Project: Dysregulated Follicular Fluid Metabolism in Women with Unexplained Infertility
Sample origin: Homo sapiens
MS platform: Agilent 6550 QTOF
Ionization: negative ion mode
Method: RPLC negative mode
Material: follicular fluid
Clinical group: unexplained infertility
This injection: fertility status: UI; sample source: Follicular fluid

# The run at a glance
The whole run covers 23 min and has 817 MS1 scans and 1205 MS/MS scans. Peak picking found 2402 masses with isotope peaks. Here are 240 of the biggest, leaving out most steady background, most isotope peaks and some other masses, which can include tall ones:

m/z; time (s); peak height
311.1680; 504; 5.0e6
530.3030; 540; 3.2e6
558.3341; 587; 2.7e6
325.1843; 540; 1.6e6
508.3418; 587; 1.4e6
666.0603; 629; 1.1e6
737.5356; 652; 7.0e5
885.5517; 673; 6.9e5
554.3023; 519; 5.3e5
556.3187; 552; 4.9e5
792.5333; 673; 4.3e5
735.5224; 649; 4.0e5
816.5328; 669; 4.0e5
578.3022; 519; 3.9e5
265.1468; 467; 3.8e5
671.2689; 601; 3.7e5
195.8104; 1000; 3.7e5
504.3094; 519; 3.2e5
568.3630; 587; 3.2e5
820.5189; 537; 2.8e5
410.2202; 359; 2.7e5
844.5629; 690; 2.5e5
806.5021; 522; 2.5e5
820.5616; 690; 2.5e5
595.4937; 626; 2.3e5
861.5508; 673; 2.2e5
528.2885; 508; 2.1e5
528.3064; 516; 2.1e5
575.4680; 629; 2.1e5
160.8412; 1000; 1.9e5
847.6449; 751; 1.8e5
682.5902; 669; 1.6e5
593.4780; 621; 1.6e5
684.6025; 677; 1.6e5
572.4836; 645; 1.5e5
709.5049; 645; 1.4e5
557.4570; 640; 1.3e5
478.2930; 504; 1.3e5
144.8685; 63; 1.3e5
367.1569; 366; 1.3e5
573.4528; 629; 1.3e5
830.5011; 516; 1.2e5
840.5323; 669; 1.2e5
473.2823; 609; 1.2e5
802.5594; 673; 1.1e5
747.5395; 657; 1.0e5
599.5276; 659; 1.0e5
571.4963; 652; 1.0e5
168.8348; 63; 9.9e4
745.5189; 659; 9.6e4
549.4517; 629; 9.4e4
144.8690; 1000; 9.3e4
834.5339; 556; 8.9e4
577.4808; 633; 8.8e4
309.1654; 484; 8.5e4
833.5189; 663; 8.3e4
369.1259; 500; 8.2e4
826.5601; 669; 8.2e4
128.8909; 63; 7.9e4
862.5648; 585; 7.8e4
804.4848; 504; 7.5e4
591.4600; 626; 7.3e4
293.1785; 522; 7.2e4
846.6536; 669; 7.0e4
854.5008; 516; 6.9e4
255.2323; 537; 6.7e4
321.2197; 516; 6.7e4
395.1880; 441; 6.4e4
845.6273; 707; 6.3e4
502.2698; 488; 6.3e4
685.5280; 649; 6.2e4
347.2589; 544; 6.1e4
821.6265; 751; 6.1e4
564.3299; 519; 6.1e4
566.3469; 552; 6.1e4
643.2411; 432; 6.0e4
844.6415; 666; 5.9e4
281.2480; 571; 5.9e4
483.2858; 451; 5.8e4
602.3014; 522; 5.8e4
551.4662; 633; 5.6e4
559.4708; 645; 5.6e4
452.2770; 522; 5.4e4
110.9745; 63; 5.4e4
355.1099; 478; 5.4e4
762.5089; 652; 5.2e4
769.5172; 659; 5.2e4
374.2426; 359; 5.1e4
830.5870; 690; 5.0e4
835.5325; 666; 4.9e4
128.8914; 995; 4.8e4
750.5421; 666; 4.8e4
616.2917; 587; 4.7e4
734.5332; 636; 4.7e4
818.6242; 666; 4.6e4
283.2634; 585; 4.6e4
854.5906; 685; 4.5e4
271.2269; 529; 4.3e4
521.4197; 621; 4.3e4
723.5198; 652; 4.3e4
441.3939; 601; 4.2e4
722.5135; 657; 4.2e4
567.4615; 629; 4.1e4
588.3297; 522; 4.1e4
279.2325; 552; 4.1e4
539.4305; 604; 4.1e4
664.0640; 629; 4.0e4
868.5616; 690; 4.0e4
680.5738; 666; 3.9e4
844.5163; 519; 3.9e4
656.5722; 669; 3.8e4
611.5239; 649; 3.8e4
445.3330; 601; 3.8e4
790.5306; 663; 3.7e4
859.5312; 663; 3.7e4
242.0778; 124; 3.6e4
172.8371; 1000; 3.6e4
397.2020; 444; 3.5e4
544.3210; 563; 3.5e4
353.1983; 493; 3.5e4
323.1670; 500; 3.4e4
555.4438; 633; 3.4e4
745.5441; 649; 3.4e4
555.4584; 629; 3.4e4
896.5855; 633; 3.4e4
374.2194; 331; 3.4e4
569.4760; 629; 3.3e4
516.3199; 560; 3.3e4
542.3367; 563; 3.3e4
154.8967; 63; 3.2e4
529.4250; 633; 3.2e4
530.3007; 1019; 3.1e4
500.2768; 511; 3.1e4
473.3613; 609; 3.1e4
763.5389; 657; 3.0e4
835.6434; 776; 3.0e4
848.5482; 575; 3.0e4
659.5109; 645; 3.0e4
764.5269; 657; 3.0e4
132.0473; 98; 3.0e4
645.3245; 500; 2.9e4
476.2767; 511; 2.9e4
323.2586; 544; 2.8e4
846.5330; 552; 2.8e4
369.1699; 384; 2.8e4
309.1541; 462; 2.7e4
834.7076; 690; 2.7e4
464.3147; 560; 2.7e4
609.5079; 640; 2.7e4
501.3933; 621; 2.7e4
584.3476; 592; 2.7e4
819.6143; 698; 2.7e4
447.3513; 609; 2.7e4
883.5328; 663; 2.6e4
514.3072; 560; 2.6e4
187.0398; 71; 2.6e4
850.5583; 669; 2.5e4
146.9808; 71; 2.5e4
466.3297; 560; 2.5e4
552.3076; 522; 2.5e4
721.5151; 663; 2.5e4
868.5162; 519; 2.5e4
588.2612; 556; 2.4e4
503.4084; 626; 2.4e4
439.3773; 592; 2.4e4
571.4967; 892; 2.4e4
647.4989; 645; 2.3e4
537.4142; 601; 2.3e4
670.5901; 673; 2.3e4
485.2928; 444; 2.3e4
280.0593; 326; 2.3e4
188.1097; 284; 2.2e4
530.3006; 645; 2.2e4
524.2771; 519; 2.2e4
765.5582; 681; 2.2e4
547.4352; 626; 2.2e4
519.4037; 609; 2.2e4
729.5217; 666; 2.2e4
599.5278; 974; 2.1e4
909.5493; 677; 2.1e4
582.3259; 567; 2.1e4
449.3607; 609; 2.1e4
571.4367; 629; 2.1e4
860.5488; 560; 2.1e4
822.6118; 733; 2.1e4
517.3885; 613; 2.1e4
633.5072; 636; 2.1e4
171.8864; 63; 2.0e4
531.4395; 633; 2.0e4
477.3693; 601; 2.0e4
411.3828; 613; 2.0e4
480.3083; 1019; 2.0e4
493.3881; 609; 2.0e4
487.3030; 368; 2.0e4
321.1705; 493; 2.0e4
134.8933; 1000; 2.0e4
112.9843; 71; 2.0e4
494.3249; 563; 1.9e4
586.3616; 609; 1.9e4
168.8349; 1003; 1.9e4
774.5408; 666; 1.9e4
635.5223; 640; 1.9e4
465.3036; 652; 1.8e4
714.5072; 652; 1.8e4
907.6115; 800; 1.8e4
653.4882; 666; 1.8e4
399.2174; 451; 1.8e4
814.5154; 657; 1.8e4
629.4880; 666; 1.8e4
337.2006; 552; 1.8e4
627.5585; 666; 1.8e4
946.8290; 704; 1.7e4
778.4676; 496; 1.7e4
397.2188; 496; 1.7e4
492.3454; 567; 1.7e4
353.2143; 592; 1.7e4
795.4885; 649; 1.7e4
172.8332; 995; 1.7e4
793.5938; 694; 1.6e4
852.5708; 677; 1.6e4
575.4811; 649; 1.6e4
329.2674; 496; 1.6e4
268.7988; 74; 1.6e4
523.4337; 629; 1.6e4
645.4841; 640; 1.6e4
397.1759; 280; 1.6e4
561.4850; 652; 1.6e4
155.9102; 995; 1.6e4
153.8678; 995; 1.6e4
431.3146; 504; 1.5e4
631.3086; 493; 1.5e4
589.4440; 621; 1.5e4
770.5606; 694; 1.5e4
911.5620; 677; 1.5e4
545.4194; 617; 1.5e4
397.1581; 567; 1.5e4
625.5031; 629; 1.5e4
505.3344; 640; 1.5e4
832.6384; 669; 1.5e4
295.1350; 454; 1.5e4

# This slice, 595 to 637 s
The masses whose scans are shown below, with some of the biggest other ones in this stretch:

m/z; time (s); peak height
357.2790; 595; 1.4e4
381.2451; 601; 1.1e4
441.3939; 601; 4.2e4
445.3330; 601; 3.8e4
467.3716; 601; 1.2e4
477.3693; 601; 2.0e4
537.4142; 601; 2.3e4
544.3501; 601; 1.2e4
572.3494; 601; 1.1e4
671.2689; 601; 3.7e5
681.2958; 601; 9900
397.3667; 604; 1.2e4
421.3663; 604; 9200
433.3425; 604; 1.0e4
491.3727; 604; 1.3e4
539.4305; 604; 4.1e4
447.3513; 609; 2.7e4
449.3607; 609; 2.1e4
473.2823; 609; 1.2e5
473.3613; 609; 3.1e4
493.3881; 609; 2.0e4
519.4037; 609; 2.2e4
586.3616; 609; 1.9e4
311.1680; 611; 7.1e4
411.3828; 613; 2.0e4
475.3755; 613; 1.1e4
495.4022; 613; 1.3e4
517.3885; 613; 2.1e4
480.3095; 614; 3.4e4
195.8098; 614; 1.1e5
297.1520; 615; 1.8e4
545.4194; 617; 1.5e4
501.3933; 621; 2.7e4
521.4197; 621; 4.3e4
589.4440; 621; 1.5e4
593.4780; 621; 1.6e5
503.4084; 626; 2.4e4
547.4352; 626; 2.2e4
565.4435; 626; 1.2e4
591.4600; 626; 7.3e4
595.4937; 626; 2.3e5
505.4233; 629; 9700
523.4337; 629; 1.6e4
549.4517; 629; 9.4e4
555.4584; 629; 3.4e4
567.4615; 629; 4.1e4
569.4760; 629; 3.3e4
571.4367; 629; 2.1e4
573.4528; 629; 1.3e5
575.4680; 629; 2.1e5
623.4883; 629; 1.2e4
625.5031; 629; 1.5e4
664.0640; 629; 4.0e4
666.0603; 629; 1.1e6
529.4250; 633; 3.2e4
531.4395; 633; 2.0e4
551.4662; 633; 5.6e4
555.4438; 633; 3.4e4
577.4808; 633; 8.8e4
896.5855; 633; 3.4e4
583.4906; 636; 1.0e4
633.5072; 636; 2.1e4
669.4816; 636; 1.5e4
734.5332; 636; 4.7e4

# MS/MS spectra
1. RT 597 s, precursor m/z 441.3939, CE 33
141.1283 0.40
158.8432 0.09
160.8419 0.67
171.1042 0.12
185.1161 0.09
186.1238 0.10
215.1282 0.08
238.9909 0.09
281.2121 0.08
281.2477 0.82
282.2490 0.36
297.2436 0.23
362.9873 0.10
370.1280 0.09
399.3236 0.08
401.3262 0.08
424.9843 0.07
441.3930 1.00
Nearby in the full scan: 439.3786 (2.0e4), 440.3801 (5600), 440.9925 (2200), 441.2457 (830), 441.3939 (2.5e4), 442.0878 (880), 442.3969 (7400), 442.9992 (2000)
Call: Ion formula probably C27H53O4-. A better scan would help confirm this.

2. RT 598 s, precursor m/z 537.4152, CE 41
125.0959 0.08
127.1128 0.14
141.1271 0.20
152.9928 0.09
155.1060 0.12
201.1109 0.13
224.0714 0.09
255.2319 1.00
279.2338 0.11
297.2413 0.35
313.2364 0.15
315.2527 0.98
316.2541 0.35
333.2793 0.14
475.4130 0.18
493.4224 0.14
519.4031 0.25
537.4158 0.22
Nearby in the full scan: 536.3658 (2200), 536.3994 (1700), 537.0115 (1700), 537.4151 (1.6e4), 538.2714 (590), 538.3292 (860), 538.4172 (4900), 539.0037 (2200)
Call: Ion formula probably C32H57O6-. A better scan would help confirm this. Confidence 0.79.
Peaks: 125.0959 = C8H13O-; 141.1271 = C9H17O-; 155.1060 = C9H15O2-; 201.1109 = C10H17O4-; 255.2319 = C16H31O2-; 297.2413 = C18H33O3-; 313.2364 = C18H33O4-; 315.2527 = C18H35O4-; 475.4130 = C31H55O3- (loss of CH2O3); 493.4224 = C31H57O4- (loss of CO2); 519.4031 = C32H55O5- (loss of H2O); 537.4158 = C32H57O6- precursor

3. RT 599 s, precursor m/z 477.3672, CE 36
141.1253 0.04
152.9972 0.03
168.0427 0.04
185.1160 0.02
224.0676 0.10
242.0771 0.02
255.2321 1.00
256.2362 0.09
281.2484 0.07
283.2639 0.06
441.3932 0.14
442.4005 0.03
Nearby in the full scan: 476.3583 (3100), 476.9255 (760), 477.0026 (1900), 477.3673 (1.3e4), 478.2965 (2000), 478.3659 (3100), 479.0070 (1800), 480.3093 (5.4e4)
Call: Ion formula probably C27H54ClO4-. Another ion of the same compound would help confirm this. Confidence 0.81.
Peaks: 255.2321 = C16H31O2-; 441.3932 = C27H53O4- (loss of HCl)

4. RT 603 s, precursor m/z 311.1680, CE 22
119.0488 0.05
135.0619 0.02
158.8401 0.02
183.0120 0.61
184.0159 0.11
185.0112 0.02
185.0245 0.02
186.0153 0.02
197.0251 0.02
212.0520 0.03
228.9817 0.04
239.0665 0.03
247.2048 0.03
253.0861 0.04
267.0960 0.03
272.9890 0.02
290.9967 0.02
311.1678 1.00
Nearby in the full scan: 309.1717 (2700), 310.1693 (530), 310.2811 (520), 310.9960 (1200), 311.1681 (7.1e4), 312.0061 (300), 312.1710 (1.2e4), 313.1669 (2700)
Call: Composition C17H27O3S-; not identified further. A better scan would help confirm this.

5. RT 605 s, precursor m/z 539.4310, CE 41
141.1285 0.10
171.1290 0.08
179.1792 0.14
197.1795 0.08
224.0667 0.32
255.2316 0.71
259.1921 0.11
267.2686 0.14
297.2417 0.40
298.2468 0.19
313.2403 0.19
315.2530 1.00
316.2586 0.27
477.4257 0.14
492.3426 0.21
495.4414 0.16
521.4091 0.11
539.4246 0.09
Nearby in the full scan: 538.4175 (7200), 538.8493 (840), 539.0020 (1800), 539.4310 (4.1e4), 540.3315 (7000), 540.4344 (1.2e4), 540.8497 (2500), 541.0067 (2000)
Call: Likely formula C32H60O6 ([M-H]-, ion C32H59O6-). Confidence 0.85. Likely class: Fatty Acyls. A better scan would help confirm this.
Peaks: 179.1792 = C13H23-; 255.2316 = C16H31O2-; 267.2686 = C18H35O-; 297.2417 = C18H33O3-; 315.2530 = C18H35O4-; 477.4257 = C31H57O3- (loss of CH2O3); 539.4246 = C32H59O6- precursor

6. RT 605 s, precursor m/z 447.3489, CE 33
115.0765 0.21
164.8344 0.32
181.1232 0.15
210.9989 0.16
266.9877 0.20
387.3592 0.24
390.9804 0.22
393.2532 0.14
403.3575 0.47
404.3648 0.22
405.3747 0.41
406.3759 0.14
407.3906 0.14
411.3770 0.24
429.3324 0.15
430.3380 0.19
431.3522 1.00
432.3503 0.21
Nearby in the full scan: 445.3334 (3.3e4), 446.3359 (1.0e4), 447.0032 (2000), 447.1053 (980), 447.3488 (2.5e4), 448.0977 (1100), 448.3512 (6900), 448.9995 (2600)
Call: Precursor loses CO2 to 403.3575.

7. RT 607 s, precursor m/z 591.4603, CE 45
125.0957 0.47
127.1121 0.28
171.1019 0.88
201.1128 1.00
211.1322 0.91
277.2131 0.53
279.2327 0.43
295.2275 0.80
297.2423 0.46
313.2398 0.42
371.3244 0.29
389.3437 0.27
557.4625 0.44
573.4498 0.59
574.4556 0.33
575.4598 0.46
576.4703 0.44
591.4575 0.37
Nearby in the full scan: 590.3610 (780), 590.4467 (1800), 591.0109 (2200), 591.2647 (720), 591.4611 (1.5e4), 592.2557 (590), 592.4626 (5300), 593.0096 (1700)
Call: Possibly a dimer of the ion at 295.2275. Precursor loses H2O to 573.4498.

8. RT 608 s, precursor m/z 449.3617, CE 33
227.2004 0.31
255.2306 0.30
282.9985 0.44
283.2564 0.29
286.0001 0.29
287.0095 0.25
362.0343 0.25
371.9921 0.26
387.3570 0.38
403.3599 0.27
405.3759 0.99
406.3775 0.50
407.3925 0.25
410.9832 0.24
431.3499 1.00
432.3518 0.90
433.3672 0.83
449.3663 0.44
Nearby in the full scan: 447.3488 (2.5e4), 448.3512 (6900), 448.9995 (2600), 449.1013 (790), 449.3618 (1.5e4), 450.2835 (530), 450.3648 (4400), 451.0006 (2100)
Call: Ion formula probably C28H49O4-. Some main peaks are unassigned, so the spectrum may be mixed.

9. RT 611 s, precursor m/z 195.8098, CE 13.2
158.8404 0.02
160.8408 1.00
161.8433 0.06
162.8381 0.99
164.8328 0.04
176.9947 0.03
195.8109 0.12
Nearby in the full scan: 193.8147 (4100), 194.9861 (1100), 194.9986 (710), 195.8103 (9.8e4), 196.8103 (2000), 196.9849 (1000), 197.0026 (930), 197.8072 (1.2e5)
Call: Reads as inorganic or metal-containing ion. Confidence 0.80.

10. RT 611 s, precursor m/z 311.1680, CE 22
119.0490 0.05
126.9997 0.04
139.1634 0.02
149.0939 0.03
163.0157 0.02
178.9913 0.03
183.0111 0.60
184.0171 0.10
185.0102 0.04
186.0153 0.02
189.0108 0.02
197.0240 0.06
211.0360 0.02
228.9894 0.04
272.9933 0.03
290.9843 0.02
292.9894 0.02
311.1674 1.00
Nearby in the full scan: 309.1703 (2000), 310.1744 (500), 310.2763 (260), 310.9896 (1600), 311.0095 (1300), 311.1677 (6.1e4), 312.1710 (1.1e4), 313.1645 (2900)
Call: Likely formula C17H28O3S ([M-H]-, ion C17H27O3S-). Confidence 0.91. Likely class: Benzene and substituted derivatives. A better scan would help confirm this.
Peaks: 119.0490 = C8H7O-; 183.0111 = C8H7O3S-; 311.1674 = C17H27O3S- precursor
Candidates for C17H28O3S [M-H]-, with the chance of each: 4-undecan-3-ylbenzenesulfonic acid, CCCCCCCCC(CC)c1ccc(S(=O)(=O)O)cc1, p=5%; 4-undecan-6-ylbenzenesulfonic acid, CCCCCC(CCCCC)c1ccc(S(=O)(=O)O)cc1, p=4%; C11-LAS, CCCCCCC(CCCC)c1ccc(S(=O)(=O)O)cc1, p=3%; 4-undecan-4-ylbenzenesulfonic acid, CCCCCCCC(CCC)c1ccc(S(=O)(=O)O)cc1 (in silico), p=3%; something else, p=85%

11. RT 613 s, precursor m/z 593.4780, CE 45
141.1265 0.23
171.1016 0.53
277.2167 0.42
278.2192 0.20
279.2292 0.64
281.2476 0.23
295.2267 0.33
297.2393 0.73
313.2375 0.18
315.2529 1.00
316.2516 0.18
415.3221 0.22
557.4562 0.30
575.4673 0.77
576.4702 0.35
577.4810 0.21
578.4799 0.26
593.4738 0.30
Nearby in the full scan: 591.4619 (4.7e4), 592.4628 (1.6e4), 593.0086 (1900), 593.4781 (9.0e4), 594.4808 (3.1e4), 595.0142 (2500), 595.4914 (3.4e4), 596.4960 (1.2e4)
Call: Likely formula C36H66O6 ([M-H]-, ion C36H65O6-). Confidence 0.88. Likely class: Fatty Acyls.
Peaks: 141.1265 = C9H17O-; 171.1016 = C9H15O3-; 279.2292 = C18H31O2-; 281.2476 = C18H33O2-; 295.2267 = C18H31O3-; 297.2393 = C18H33O3-; 313.2375 = C18H33O4-; 315.2529 = C18H35O4-; 557.4562 = C36H61O4- (loss of 2 H2O); 593.4738 = C36H65O6- precursor

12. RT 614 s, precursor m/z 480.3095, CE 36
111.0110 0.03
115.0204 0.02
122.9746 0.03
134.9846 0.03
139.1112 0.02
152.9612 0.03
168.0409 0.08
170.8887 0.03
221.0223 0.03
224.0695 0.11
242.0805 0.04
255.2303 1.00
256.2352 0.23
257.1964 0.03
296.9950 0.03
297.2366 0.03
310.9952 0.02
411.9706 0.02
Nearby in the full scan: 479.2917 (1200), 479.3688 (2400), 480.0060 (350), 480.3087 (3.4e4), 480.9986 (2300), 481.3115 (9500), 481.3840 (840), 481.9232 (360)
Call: Likely formula C23H48NO7P ([M-H]-, ion C23H47NO7P-). Confidence 0.93. Likely class: Glycerophospholipids.
Peaks: 168.0409 = C4H11NO4P-; 255.2303 = C16H31O2-

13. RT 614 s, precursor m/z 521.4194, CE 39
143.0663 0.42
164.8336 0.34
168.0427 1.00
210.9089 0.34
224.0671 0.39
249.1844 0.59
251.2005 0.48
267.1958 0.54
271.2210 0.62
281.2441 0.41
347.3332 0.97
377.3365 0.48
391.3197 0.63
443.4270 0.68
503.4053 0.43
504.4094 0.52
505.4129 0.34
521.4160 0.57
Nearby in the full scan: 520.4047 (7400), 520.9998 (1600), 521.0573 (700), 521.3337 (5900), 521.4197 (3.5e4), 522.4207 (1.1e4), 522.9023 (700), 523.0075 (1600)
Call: Ion formula probably C32H57O5-. A better scan would help confirm this.

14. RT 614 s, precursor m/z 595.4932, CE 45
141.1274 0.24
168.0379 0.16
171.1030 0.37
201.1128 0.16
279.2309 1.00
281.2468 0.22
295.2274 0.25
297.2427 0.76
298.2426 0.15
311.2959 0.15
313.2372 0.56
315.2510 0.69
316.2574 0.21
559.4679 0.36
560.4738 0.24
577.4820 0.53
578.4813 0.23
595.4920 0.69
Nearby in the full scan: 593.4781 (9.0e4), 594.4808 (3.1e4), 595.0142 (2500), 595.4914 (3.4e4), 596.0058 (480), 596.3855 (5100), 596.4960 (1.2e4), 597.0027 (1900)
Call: Composition C36H67O6-; not identified further. Confidence 0.98. Likely class: Fatty Acyls.
Peaks: 141.1274 = C9H17O-; 279.2309 = C18H31O2-; 281.2468 = C18H33O2-; 297.2427 = C18H33O3-; 313.2372 = C18H33O4-; 315.2510 = C18H35O4-; 559.4679 = C36H63O4- (loss of 2 H2O); 560.4738 = C36H64O4-•; 577.4820 = C36H65O5- (loss of H2O); 595.4920 = C36H67O6- precursor

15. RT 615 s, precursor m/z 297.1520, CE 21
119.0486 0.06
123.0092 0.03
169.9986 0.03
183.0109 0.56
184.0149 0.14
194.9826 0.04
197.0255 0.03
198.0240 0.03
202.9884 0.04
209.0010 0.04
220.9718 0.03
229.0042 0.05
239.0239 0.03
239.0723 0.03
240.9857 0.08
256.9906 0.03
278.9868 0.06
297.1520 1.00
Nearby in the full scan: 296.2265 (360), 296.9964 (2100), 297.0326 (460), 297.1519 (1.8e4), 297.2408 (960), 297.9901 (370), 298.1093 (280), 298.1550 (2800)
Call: Likely formula C16H26O3S ([M-H]-, ion C16H25O3S-). Confidence 0.84. Likely class: Benzene and substituted derivatives.
Peaks: 119.0486 = C8H7O-; 183.0109 = C8H7O3S-; 197.0255 = C9H9O3S-; 239.0723 = C12H15O3S- (loss of C4H10); 297.1520 = C16H25O3S- precursor
Candidates for C16H26O3S [M-H]-, with the chance of each: 4-decylbenzenesulfonic acid, CCCCCCCCCCc1ccc(S(=O)(=O)O)cc1, p=15%; something else, p=85%

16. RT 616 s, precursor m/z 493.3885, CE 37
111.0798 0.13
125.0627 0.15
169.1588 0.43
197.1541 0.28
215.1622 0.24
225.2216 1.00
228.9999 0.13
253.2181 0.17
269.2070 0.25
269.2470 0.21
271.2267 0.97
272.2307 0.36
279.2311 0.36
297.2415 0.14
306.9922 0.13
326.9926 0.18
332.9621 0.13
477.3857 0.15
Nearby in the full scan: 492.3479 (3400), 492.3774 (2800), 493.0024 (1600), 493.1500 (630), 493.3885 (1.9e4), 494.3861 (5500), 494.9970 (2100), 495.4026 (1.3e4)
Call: Formula candidates: C30H53O5-, score 0.36.

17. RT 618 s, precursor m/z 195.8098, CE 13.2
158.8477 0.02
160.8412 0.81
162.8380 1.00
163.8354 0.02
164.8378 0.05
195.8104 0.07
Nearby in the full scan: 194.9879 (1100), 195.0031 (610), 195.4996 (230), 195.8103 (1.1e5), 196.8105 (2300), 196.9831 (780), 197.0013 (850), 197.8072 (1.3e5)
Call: Reads as inorganic or metal-containing ion. Confidence 0.80.

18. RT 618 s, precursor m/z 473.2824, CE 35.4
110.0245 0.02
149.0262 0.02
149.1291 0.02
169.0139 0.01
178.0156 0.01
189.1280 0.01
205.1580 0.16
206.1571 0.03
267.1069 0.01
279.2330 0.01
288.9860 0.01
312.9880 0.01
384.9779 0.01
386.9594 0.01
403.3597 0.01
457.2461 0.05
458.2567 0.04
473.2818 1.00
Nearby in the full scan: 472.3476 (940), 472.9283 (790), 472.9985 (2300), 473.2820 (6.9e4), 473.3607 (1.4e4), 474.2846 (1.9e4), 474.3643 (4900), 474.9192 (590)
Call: Ion formula probably C28H42O4P-. A better scan would help confirm this. Confidence 0.70.
Peaks: 189.1280 = C13H17O-; 205.1580 = C14H21O-; 457.2461 = C27H38O4P- (loss of CH4); 458.2567 = C27H39O4P-•; 473.2818 = C28H42O4P- precursor
Candidates for C28H43O4P [M-H]-, with the chance of each: bis(2,4-ditert-butylphenyl) hydrogen phosphate, CC(C)(C)c1ccc(OP(=O)(O)Oc2ccc(C(C)(C)C)cc2C(C)(C)C)c(C(C)(C)C)c1, p=27%; bis(3,5-ditert-butyl-4-hydroxyphenyl)phosphinic acid, CC(C)(C)c1cc(P(=O)(O)c2cc(C(C)(C)C)c(O)c(C(C)(C)C)c2)cc(C(C)(C)C)c1O, p=7%; bis(3,5-ditert-butylphenyl) hydrogen phosphate, CC(C)(C)c1cc(OP(=O)(O)Oc2cc(C(C)(C)C)cc(C(C)(C)C)c2)cc(C(C)(C)C)c1, p=3%; something else, p=63%

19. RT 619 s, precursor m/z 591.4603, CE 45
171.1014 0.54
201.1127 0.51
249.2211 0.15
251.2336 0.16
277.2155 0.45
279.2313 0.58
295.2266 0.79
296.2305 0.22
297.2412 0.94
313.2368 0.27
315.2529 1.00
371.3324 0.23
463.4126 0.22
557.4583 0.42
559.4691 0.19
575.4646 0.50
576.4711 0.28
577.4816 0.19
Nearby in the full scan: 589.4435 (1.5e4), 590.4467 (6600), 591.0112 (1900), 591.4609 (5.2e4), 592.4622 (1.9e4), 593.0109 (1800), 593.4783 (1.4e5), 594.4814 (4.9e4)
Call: Ion formula probably C36H63O6-. Another ion of the same compound would help confirm this. Confidence 0.69.
Peaks: 171.1014 = C9H15O3-; 201.1127 = C10H17O4-; 249.2211 = C17H29O-; 277.2155 = C18H29O2-; 279.2313 = C18H31O2-; 295.2266 = C18H31O3-; 297.2412 = C18H33O3-; 313.2368 = C18H33O4-; 315.2529 = C18H35O4-; 463.4126 = C30H55O3-

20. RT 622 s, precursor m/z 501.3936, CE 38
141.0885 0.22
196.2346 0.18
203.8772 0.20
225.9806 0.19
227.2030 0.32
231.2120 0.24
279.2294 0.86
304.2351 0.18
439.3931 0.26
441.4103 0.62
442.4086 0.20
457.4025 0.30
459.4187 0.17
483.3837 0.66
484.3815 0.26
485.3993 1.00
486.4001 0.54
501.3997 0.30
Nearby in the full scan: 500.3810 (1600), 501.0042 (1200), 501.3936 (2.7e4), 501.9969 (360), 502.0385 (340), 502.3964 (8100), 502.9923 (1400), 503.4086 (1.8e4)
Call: Ion formula probably C32H53O4-. A better scan would help confirm this. Some main peaks are unassigned, so the spectrum may be mixed.

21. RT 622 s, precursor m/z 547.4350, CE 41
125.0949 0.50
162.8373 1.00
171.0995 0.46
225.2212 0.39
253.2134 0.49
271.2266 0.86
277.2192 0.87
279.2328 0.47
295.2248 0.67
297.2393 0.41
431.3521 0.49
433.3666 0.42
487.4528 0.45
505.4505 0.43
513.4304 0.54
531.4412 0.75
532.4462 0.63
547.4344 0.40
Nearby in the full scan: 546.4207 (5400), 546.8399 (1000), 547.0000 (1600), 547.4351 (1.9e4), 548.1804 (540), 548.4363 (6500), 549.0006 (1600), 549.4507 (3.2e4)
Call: No annotation.

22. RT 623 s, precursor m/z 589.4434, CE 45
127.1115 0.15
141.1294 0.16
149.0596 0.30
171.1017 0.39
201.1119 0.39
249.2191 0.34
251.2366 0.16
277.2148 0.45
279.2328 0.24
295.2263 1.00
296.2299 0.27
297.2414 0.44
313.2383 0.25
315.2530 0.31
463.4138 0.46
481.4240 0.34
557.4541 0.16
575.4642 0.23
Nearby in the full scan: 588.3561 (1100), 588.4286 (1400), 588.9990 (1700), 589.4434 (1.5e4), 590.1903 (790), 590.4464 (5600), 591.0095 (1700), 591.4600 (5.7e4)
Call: Ion formula probably C36H61O6-. Confidence 0.83.
Peaks: 127.1115 = C8H15O-; 149.0596 = C9H9O2-; 171.1017 = C9H15O3-; 201.1119 = C10H17O4-; 249.2191 = C17H29O-; 251.2366 = C17H31O-; 277.2148 = C18H29O2-; 295.2263 = C18H31O3-; 297.2414 = C18H33O3-; 315.2530 = C18H35O4-; 463.4138 = C30H55O3-; 481.4240 = C30H57O4-

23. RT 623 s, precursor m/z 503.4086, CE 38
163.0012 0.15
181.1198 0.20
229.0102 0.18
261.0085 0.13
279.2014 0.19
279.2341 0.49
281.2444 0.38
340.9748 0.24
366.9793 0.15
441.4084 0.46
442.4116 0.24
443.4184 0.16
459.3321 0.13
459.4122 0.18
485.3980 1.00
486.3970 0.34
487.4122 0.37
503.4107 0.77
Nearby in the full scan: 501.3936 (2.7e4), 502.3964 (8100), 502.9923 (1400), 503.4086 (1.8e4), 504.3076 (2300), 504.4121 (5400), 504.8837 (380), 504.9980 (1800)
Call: Appears at about the same time as scan 13, whose fragments include this mass, so it may be a piece formed before the scan. From this scan alone: Precursor loses H2O to 485.3980.

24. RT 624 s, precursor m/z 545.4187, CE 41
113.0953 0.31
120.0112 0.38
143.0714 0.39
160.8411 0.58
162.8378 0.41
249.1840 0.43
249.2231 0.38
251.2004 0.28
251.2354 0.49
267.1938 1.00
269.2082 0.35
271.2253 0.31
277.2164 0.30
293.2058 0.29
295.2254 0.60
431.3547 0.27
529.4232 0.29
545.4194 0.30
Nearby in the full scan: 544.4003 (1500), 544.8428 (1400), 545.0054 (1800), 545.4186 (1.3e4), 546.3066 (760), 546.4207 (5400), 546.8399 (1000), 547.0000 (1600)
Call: No confident match or formula.

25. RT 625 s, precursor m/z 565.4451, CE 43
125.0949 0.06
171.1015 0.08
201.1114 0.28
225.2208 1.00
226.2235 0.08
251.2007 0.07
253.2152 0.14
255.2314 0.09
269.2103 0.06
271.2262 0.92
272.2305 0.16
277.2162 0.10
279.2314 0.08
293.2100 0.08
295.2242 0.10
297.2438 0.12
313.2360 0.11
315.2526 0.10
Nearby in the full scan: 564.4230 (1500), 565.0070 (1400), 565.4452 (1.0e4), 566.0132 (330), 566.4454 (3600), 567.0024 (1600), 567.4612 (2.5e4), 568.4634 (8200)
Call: Ion formula probably C34H61O6-. A better scan would help confirm this. Confidence 0.80.
Peaks: 171.1015 = C9H15O3-; 201.1114 = C10H17O4-; 225.2208 = C15H29O-; 251.2007 = C16H27O2-; 253.2152 = C16H29O2-; 255.2314 = C16H31O2-; 269.2103 = C16H29O3-; 271.2262 = C16H31O3-; 277.2162 = C18H29O2-; 279.2314 = C18H31O2-; 293.2100 = C18H29O3-; 295.2242 = C18H31O3-; 313.2360 = C18H33O4-; 315.2526 = C18H35O4-

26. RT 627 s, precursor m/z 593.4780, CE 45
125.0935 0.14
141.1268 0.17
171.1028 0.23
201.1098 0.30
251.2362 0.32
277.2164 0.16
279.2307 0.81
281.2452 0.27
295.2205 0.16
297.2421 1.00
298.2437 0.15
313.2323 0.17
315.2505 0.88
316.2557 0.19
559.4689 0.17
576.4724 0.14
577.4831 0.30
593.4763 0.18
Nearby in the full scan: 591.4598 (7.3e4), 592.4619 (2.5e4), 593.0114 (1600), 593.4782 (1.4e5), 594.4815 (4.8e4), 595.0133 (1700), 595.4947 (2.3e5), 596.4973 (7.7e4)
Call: Ion formula probably C36H65O6-. Another ion of the same compound would help confirm this. Confidence 0.60.
Peaks: 141.1268 = C9H17O-; 251.2362 = C17H31O-; 277.2164 = C18H29O2-; 279.2307 = C18H31O2-; 281.2452 = C18H33O2-; 297.2421 = C18H33O3-; 315.2505 = C18H35O4-; 576.4724 = C36H64O5-•; 593.4763 = C36H65O6- precursor

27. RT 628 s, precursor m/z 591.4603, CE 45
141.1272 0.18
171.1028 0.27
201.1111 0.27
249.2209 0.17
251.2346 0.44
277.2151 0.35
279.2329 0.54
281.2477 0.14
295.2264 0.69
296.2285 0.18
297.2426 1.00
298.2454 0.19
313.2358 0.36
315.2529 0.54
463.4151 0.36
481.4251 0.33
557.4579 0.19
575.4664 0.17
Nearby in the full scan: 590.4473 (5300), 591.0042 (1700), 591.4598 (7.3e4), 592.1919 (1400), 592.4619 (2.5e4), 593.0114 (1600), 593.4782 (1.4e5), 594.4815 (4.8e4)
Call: Ion formula probably C36H63O6-. Another ion of the same compound would help confirm this. Confidence 0.68.
Peaks: 141.1272 = C9H17O-; 201.1111 = C10H17O4-; 249.2209 = C17H29O-; 251.2346 = C17H31O-; 277.2151 = C18H29O2-; 281.2477 = C18H33O2-; 295.2264 = C18H31O3-; 297.2426 = C18H33O3-; 313.2358 = C18H33O4-; 315.2529 = C18H35O4-; 481.4251 = C30H57O4-

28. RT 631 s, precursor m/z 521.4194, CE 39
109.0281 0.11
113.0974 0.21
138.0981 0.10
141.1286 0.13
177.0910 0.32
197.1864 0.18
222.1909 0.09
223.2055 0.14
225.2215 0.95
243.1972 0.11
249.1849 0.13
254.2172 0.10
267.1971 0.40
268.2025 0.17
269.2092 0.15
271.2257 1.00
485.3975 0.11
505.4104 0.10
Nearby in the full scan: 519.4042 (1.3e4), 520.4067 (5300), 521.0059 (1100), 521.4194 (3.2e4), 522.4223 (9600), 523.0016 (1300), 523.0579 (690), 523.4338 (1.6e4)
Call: Ion formula probably C32H57O5-. A better scan would help confirm this. Confidence 0.77.
Peaks: 109.0281 = C6H5O2-; 177.0910 = C11H13O2-; 223.2055 = C15H27O-; 225.2215 = C15H29O-; 249.1849 = C16H25O2-; 269.2092 = C16H29O3-; 271.2257 = C16H31O3-; 485.3975 = C32H53O3- (loss of 2 H2O)

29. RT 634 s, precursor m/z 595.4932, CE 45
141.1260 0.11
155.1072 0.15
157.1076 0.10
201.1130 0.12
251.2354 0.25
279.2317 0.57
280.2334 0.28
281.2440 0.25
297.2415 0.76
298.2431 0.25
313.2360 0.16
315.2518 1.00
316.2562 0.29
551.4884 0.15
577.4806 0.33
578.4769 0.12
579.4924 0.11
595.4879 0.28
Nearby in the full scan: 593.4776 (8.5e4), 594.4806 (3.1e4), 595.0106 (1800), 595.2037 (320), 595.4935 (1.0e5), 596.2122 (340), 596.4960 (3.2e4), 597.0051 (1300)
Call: Composition C36H67O6-; not identified further. Confidence 0.95. Likely class: Fatty Acyls. A better scan would help confirm this.
Peaks: 155.1072 = C9H15O2-; 251.2354 = C17H31O-; 279.2317 = C18H31O2-; 297.2415 = C18H33O3-; 313.2360 = C18H33O4-; 315.2518 = C18H35O4-; 577.4806 = C36H65O5- (loss of H2O); 595.4879 = C36H67O6- precursor

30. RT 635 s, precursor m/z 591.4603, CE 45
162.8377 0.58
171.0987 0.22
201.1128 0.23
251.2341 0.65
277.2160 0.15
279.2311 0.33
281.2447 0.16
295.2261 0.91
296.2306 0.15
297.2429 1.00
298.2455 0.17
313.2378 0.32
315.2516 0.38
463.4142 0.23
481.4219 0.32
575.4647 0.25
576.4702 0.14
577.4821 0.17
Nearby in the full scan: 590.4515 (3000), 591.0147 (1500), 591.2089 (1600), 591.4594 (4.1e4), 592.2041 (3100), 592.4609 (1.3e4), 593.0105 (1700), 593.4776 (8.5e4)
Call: Ion formula probably C34H64NaO6-. Another ion of the same compound would help confirm this. Confidence 0.56.
Peaks: 171.0987 = C7H16NaO3-; 201.1128 = C10H17O4-; 251.2341 = C15H32NaO-; 277.2160 = C18H29O2-; 279.2311 = C18H31O2-; 295.2261 = C18H31O3-; 297.2429 = C18H33O3-; 315.2516 = C18H35O4-; 463.4142 = C30H55O3-

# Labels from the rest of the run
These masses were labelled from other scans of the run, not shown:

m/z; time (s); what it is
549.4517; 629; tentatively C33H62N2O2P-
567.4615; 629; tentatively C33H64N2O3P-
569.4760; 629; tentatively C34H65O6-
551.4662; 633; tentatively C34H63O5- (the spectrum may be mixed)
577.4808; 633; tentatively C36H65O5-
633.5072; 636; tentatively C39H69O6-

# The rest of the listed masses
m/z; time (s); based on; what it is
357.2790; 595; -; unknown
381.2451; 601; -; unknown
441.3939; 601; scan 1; tentatively C27H53O4-
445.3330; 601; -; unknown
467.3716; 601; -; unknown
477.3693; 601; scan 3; tentatively C27H54ClO4-
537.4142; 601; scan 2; tentatively C32H57O6-
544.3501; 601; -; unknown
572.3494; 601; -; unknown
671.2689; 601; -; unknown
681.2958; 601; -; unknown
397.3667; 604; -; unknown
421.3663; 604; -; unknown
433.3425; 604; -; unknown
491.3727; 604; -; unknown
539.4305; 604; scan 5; probably C32H60O6 [M-H]-
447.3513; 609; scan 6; unknown
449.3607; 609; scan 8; tentatively C28H49O4- (the spectrum may be mixed)
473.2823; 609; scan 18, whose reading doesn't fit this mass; unknown
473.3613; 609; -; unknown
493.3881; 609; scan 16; unknown
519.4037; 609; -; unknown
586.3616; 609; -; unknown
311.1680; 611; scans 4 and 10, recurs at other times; probably C17H28O3S [M-H]- (perhaps background, or a peak's tail)
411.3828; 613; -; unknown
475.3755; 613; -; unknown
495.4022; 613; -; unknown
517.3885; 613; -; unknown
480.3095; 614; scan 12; probably C23H48NO7P [M-H]-
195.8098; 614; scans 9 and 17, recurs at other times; probably an inorganic or metal-containing ion (perhaps background, or a peak's tail)
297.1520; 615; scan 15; probably C16H26O3S [M-H]-
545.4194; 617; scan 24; unknown
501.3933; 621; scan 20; tentatively C32H53O4- (the spectrum may be mixed)
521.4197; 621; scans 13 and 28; tentatively C32H57O5-
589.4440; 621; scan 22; tentatively C36H61O6-
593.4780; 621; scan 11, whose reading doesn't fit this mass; unknown
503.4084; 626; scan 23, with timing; probably an in-source fragment of the molecule that gives 521.4197 (tentatively C32H57O5-)
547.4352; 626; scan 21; unknown
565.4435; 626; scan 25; tentatively C34H61O6-
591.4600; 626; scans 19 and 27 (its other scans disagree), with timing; tentatively C36H63O6-, though it may just be [M-H+CH3COONa]- of the molecule that gives 569.4760 (tentatively C32H62O4)
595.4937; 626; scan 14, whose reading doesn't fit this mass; unknown
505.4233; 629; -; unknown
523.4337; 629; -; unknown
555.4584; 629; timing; probably [M+HCOO]- of the molecule that gives 569.4760 (tentatively C32H62O4)
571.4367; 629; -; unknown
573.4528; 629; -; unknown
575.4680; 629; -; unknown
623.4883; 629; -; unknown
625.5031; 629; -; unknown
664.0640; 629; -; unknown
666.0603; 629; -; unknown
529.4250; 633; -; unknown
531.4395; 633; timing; probably [M+Na-2H]- of the molecule that gives 569.4760 (tentatively C32H62O4)
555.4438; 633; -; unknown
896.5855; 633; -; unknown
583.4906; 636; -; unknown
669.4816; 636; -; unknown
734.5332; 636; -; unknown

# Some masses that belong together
- At 629 s, 3 masses probably come from one molecule, C32H62O4: 569.4760 [M+CH3COO]-, 555.4584 [M+HCOO]- and 531.4395 [M+Na-2H]-.